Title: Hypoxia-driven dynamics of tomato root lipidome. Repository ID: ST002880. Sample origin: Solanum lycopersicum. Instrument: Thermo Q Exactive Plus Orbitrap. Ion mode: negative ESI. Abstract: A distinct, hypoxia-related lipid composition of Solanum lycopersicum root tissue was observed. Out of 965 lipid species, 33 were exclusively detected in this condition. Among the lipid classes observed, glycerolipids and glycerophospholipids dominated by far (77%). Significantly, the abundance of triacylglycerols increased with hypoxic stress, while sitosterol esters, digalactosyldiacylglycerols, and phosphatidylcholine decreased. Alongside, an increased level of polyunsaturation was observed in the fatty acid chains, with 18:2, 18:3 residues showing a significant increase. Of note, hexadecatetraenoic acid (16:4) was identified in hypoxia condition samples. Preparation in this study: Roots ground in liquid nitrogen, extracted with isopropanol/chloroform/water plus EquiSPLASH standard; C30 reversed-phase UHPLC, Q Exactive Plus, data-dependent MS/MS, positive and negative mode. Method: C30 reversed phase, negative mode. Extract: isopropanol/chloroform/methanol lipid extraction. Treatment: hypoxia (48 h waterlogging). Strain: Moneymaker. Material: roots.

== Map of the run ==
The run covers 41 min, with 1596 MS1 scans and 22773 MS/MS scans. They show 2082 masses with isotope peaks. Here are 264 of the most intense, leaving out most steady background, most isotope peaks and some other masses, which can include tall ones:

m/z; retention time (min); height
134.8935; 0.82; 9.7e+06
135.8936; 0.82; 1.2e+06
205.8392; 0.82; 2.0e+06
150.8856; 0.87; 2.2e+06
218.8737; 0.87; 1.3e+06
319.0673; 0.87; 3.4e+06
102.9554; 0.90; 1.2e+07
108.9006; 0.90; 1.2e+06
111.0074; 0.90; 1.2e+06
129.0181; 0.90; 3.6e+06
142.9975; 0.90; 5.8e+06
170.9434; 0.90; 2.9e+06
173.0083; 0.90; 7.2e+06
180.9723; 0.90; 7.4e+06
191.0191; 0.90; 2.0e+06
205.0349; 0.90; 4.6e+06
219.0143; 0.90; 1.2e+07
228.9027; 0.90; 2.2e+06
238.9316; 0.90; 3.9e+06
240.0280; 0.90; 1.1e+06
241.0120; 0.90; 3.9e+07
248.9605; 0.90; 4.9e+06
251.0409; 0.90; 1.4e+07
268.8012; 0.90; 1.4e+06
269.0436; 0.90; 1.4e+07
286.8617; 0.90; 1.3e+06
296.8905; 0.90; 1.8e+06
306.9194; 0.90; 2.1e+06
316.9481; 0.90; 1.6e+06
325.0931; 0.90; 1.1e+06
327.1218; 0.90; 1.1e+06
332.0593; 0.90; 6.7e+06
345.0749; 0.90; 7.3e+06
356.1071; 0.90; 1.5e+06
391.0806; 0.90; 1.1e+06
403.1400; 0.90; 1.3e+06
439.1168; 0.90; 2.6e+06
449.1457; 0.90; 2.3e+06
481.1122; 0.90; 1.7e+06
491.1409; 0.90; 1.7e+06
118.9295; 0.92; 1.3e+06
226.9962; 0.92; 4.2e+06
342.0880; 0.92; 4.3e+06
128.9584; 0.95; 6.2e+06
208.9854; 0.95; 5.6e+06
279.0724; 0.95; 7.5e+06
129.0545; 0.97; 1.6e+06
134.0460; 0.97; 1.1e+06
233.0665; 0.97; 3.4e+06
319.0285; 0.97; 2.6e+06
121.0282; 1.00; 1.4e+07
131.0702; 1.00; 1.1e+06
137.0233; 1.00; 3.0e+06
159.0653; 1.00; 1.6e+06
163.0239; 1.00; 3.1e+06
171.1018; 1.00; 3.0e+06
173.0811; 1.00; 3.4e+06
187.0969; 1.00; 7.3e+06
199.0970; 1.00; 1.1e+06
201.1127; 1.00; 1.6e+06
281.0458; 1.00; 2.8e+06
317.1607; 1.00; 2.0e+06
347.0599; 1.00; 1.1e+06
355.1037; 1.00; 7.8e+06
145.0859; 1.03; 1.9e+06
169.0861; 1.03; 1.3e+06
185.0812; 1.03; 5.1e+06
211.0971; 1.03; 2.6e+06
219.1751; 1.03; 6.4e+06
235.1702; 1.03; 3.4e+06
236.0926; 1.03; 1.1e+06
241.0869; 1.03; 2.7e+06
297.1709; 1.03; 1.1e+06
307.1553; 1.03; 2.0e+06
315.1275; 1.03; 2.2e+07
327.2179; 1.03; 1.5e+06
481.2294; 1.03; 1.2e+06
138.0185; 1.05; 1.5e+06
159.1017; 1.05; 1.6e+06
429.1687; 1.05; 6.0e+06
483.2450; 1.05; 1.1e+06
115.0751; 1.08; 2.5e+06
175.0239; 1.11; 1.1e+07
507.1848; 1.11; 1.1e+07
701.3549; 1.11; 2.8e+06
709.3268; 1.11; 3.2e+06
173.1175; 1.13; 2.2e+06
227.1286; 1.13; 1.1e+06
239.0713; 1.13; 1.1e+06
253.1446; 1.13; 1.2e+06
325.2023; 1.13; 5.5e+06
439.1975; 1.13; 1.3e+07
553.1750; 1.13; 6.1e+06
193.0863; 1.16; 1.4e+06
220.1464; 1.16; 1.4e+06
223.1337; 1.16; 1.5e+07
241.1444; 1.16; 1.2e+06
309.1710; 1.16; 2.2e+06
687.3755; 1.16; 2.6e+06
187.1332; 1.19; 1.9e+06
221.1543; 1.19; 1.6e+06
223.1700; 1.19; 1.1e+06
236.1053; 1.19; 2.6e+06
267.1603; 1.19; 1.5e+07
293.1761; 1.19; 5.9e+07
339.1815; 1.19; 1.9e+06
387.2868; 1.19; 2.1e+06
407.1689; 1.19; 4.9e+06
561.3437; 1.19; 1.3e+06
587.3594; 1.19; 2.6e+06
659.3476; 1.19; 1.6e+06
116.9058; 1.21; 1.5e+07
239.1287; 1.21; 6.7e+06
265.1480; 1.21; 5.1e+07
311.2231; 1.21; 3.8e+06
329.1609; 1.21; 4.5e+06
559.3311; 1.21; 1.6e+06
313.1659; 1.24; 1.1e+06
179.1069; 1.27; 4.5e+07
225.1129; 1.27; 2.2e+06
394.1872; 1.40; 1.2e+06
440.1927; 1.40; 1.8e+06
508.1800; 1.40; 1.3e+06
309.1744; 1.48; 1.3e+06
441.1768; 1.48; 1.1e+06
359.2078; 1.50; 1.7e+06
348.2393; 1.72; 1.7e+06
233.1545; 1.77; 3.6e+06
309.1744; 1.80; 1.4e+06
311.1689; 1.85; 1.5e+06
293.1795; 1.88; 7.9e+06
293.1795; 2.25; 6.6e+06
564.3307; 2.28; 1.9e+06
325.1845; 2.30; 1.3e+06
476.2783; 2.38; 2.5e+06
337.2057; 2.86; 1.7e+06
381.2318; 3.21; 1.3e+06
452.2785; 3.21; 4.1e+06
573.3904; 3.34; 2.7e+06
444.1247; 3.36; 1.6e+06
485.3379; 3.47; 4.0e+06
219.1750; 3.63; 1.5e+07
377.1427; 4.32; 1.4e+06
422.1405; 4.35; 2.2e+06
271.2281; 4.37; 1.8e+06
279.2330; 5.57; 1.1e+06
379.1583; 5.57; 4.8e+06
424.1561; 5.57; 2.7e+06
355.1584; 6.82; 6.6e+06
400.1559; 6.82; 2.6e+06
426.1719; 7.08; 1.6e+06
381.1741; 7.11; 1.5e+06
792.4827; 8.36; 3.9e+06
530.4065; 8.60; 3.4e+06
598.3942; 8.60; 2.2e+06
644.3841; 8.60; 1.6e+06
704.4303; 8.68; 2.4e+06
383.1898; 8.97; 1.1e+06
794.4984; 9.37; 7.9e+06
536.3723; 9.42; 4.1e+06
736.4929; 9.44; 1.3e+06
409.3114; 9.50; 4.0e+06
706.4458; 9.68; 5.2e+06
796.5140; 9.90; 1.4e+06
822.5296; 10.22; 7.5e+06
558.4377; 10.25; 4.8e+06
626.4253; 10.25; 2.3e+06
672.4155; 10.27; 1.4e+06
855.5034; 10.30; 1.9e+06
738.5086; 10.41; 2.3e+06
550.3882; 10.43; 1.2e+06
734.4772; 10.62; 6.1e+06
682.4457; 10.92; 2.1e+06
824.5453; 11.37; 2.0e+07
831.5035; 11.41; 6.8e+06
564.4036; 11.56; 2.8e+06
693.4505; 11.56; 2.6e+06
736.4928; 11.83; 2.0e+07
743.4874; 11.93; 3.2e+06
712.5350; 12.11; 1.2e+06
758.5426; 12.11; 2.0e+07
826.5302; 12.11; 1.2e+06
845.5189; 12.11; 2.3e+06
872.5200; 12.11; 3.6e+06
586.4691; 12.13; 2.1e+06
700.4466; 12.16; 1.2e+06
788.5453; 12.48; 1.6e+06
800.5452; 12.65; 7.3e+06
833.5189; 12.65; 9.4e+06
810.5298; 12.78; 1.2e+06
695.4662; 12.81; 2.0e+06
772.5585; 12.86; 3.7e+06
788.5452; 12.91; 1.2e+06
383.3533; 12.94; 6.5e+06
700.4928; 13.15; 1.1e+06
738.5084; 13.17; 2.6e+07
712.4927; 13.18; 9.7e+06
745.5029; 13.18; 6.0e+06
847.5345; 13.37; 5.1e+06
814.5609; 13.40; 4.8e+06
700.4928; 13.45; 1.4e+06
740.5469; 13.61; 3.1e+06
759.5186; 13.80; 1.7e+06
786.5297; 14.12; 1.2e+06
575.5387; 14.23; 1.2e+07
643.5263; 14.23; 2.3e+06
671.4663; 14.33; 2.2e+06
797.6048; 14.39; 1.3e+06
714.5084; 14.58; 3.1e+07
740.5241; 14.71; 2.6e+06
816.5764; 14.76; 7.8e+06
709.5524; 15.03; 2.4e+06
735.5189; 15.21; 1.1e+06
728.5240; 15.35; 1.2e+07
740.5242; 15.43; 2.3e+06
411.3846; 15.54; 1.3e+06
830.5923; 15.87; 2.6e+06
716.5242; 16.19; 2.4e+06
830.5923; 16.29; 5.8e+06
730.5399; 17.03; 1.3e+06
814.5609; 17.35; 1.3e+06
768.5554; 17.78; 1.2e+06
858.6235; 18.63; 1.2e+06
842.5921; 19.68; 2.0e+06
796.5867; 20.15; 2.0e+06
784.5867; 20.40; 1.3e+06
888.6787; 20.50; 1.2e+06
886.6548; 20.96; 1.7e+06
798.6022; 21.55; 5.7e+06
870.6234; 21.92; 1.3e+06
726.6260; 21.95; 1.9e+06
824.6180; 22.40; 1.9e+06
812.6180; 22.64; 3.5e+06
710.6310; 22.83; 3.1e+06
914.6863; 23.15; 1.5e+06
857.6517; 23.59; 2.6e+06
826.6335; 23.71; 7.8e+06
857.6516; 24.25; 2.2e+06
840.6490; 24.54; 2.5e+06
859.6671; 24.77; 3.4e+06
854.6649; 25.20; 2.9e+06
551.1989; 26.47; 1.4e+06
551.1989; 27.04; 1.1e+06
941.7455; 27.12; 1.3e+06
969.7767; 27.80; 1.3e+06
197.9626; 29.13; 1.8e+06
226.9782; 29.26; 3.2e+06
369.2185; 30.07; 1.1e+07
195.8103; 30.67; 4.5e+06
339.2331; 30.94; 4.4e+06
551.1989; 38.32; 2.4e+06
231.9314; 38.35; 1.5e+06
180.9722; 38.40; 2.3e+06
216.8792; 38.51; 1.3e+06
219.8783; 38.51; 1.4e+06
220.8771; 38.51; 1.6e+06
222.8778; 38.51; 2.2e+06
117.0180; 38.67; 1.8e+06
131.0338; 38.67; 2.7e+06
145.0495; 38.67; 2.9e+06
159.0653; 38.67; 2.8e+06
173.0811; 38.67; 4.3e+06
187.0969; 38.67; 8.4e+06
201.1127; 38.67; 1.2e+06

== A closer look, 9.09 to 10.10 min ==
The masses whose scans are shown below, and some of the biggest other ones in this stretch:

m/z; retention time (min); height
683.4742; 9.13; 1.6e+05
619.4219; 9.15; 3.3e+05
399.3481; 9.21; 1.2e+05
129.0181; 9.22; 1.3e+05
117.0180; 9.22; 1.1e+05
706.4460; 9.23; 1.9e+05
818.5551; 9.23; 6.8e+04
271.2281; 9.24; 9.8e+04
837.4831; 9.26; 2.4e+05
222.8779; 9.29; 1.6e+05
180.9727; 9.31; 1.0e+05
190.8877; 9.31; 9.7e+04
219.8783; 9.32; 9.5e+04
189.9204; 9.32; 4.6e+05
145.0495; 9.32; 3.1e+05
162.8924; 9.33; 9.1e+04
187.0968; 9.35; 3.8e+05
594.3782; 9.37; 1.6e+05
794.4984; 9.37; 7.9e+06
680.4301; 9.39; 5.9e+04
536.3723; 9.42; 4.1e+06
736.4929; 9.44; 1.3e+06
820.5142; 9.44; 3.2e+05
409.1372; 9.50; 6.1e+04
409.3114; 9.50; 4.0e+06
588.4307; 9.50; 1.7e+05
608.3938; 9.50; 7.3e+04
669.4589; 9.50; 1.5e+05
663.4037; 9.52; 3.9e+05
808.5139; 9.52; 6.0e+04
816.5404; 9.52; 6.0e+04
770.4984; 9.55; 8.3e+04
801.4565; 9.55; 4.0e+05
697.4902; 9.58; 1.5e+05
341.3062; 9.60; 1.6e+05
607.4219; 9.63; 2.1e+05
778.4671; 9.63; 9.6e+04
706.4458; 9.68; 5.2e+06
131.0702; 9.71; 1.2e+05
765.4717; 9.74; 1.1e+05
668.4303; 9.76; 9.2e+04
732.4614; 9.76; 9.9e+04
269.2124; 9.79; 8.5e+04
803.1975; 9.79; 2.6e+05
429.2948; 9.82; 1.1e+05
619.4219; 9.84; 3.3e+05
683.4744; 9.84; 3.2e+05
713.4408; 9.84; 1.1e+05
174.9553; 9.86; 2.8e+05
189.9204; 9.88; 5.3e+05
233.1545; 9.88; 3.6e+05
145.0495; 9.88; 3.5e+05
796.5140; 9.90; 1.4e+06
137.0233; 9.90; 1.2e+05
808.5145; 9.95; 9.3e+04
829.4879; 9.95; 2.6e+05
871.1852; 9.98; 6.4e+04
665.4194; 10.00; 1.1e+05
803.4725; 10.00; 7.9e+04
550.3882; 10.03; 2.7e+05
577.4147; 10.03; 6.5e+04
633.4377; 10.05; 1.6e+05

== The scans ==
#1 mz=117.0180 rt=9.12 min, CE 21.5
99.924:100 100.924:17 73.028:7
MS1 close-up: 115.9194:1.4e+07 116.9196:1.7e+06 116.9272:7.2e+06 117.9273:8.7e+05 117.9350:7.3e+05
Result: Likely inorganic or metal-containing ion. The spectrum may be mixed.

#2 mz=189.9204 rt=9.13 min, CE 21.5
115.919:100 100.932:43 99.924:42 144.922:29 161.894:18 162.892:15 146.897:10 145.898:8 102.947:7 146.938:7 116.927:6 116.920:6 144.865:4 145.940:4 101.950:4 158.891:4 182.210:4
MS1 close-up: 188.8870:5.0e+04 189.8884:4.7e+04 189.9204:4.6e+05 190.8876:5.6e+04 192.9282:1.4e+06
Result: Likely inorganic or metal-containing ion.

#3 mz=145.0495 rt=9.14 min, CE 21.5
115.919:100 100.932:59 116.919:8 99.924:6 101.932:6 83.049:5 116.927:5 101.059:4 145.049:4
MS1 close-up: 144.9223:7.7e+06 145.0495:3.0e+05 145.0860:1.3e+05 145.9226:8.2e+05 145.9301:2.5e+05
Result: Likely inorganic or metal-containing ion. The spectrum may be mixed.

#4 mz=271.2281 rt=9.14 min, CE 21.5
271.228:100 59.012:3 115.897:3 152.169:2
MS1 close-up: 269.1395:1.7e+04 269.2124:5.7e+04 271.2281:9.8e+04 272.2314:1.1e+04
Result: Tentative composition C16H31O3-.

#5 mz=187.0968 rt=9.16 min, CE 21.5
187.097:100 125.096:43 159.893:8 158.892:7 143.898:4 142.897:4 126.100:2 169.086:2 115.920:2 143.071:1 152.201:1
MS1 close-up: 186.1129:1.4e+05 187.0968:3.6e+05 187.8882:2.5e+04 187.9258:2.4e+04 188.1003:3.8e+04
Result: Likely inorganic or metal-containing ion. A better scan would help confirm this.

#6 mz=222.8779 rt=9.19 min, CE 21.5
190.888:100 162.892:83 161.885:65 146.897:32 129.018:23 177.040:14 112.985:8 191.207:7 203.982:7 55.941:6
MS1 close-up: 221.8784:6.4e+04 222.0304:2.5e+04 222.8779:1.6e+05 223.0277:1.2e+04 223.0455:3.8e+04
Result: Likely inorganic or metal-containing ion.

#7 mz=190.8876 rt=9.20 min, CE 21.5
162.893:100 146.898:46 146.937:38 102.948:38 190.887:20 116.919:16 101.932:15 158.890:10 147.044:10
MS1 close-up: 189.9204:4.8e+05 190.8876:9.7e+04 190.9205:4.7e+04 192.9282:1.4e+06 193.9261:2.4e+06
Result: Likely inorganic or metal-containing ion. The spectrum may be mixed.

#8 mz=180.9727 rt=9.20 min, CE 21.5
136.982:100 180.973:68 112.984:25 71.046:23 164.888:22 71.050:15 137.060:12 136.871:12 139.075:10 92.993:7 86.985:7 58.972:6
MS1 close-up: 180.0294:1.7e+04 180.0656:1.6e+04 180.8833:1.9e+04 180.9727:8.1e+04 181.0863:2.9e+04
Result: Likely inorganic or metal-containing ion.

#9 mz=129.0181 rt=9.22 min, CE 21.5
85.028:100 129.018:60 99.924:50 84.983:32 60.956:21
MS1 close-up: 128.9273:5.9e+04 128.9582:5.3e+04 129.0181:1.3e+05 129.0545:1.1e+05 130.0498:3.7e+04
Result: Likely inorganic or metal-containing ion. The spectrum may be mixed.

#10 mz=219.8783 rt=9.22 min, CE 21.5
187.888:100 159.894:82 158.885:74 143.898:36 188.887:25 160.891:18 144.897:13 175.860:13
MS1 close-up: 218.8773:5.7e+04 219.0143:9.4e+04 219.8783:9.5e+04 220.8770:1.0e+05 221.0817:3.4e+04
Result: Likely inorganic or metal-containing ion.

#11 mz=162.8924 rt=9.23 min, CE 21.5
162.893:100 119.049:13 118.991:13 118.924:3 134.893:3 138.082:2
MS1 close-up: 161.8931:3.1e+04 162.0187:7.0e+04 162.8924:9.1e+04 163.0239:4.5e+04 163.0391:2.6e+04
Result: Likely inorganic or metal-containing ion. A better scan would help confirm this. The spectrum may be mixed.

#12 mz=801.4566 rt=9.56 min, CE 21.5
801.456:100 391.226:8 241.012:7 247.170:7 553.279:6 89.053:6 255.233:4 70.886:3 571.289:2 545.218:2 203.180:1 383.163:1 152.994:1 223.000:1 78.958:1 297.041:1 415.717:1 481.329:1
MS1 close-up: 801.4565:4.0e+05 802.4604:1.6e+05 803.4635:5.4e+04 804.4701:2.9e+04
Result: phosphatidylinositol; PI 16:0_16:4; C41H71O13P; [M-H]-.
Annotated peaks: 801.456 precursor; 571.289 C25H48O12P-; 553.279 C25H46O11P-; 481.329 C24H50O7P-; 391.226 C19H36O6P-; 383.163 C19H28O6P-; 297.041 C16H9O6-; 255.233 C16H31O2-; 247.170 C16H23O2-; 241.012 C6H10O8P-; 203.180 C15H23-

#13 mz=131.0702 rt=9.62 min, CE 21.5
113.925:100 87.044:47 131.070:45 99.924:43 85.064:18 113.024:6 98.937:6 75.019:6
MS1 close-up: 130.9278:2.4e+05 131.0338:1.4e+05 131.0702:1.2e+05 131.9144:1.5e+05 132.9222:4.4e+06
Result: No annotation. The spectrum may be mixed.

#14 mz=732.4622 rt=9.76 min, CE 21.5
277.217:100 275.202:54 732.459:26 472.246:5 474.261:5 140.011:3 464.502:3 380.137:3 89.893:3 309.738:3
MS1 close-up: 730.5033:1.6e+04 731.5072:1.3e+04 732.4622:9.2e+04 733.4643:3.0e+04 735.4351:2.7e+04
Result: Level 3: PE 18:3_18:4 | C41H68NO8P | [M-H]-.
Annotated peaks: 732.459 precursor; 472.246 C23H39NO7P-; 277.217 C18H29O2-; 275.202 C18H27O2-

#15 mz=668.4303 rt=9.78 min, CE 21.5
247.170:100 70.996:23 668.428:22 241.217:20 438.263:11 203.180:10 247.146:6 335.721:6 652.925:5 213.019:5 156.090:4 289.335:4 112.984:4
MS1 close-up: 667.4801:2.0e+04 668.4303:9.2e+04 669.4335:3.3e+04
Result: Tentative composition C36H63NO8P-.
Annotated peaks: 668.428 precursor; 438.263 C20H41NO7P-; 247.170 C16H23O2-; 247.146 C12H24O3P-; 241.217 C15H29O2-; 203.180 C15H23-

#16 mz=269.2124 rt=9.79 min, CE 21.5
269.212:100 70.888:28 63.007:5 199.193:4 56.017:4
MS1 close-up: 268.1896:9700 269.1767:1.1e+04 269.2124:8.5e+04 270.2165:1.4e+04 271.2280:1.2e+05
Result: Tentative composition C16H29O3-.

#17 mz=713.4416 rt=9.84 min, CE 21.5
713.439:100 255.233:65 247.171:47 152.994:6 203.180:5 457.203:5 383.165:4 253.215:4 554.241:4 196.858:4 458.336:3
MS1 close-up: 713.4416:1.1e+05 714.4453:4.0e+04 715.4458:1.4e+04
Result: Fragments are those of a phosphatidylglycerol (or its isomer BMP). Mass fits PG 16:0_16:4, C38H67O10P, as [M-H]-. Chain lengths come from the fragments; sn-positions and double-bond positions are open.
Annotated peaks: 713.439 precursor; 383.165 C26H23O3-; 255.233 C16H31O2-; 247.171 C16H23O2-; 203.180 C15H23-

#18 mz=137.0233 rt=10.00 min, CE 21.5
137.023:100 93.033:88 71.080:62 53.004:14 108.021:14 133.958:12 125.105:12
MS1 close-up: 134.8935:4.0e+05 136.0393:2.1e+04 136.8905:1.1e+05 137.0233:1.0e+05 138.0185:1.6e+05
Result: Likely inorganic or metal-containing ion. A better scan would help confirm this. The spectrum may be mixed.

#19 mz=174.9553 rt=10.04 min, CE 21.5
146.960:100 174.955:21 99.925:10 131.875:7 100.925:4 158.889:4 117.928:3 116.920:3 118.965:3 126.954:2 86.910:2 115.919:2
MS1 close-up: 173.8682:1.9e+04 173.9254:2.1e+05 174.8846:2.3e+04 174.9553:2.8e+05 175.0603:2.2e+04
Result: Likely inorganic or metal-containing ion.

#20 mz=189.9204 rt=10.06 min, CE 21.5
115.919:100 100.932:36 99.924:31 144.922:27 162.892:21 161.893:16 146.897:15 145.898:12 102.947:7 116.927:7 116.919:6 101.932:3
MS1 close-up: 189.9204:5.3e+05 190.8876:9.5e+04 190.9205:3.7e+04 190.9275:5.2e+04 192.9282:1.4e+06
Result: Likely inorganic or metal-containing ion.

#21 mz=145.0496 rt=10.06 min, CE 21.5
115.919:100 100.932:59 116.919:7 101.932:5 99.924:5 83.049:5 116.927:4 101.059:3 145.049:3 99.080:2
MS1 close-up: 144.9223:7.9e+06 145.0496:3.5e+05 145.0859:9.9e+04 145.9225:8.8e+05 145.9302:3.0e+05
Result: Likely inorganic or metal-containing ion. The spectrum may be mixed.

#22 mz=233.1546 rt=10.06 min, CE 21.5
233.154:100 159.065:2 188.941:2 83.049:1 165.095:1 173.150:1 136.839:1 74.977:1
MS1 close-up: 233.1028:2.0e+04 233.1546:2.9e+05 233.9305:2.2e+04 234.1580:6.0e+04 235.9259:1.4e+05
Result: Tentative composition C15H21O2-. This ion alone may not settle the call.

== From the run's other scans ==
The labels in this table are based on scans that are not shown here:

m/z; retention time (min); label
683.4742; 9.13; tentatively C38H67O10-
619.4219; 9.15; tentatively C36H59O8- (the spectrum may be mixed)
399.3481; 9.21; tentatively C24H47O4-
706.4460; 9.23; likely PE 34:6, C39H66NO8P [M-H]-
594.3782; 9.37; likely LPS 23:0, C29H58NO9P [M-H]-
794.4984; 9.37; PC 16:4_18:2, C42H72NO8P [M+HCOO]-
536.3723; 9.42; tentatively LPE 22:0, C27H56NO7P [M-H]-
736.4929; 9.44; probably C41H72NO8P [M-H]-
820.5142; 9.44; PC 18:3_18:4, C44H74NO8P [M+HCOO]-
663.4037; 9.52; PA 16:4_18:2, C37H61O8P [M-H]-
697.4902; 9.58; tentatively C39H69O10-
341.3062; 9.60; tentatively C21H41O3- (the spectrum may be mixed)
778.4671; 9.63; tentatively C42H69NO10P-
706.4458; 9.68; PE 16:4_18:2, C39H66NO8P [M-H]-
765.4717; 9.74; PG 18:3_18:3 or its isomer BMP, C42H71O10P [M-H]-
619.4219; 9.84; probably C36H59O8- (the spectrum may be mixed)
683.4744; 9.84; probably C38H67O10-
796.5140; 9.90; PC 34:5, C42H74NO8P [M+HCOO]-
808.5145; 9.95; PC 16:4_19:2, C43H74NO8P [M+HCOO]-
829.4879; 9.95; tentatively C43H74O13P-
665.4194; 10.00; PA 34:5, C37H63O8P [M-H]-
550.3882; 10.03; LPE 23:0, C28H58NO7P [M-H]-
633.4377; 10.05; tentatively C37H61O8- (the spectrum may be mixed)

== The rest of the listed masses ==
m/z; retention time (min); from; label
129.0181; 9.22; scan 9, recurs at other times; probably an inorganic or metal-containing ion (perhaps background, or a peak's tail)
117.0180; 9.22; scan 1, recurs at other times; probably an inorganic or metal-containing ion (perhaps background, or a peak's tail)
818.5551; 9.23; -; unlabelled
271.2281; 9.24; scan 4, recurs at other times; tentatively C16H31O3- (perhaps background, or a peak's tail)
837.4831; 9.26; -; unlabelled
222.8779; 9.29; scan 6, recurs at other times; probably an inorganic or metal-containing ion (perhaps background, or a peak's tail)
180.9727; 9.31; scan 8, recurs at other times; probably an inorganic or metal-containing ion (perhaps background, or a peak's tail)
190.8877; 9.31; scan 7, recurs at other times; probably an inorganic or metal-containing ion (perhaps background, or a peak's tail)
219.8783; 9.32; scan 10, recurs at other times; probably an inorganic or metal-containing ion (perhaps background, or a peak's tail)
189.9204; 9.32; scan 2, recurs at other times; probably an inorganic or metal-containing ion (perhaps background, or a peak's tail)
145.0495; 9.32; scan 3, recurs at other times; probably an inorganic or metal-containing ion (perhaps background, or a peak's tail)
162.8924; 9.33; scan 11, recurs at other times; probably an inorganic or metal-containing ion (perhaps background, or a peak's tail)
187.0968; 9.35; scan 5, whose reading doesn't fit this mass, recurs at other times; unlabelled (perhaps background, or a peak's tail)
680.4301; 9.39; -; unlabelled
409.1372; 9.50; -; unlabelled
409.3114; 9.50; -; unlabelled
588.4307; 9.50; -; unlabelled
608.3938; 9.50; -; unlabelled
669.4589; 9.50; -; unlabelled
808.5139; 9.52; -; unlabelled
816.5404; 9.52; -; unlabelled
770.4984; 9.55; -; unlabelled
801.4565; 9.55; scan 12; PI 16:0_16:4, C41H71O13P [M-H]-
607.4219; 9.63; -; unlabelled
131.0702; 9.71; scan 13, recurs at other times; unlabelled (perhaps background, or a peak's tail)
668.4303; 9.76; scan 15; tentatively C36H63NO8P-
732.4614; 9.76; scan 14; PE 18:3_18:4, C41H68NO8P [M-H]-
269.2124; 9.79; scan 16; tentatively C16H29O3-
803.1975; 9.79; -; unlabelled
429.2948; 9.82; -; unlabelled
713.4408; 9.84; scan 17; PG 16:0_16:4 or its isomer BMP, C38H67O10P [M-H]-
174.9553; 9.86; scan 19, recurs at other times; probably an inorganic or metal-containing ion (perhaps background, or a peak's tail)
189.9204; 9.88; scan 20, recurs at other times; probably an inorganic or metal-containing ion (perhaps background, or a peak's tail)
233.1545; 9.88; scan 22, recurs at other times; tentatively C15H21O2- (perhaps background, or a peak's tail)
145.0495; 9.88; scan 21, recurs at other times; probably an inorganic or metal-containing ion (perhaps background, or a peak's tail)
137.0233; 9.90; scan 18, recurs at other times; probably an inorganic or metal-containing ion (perhaps background, or a peak's tail)
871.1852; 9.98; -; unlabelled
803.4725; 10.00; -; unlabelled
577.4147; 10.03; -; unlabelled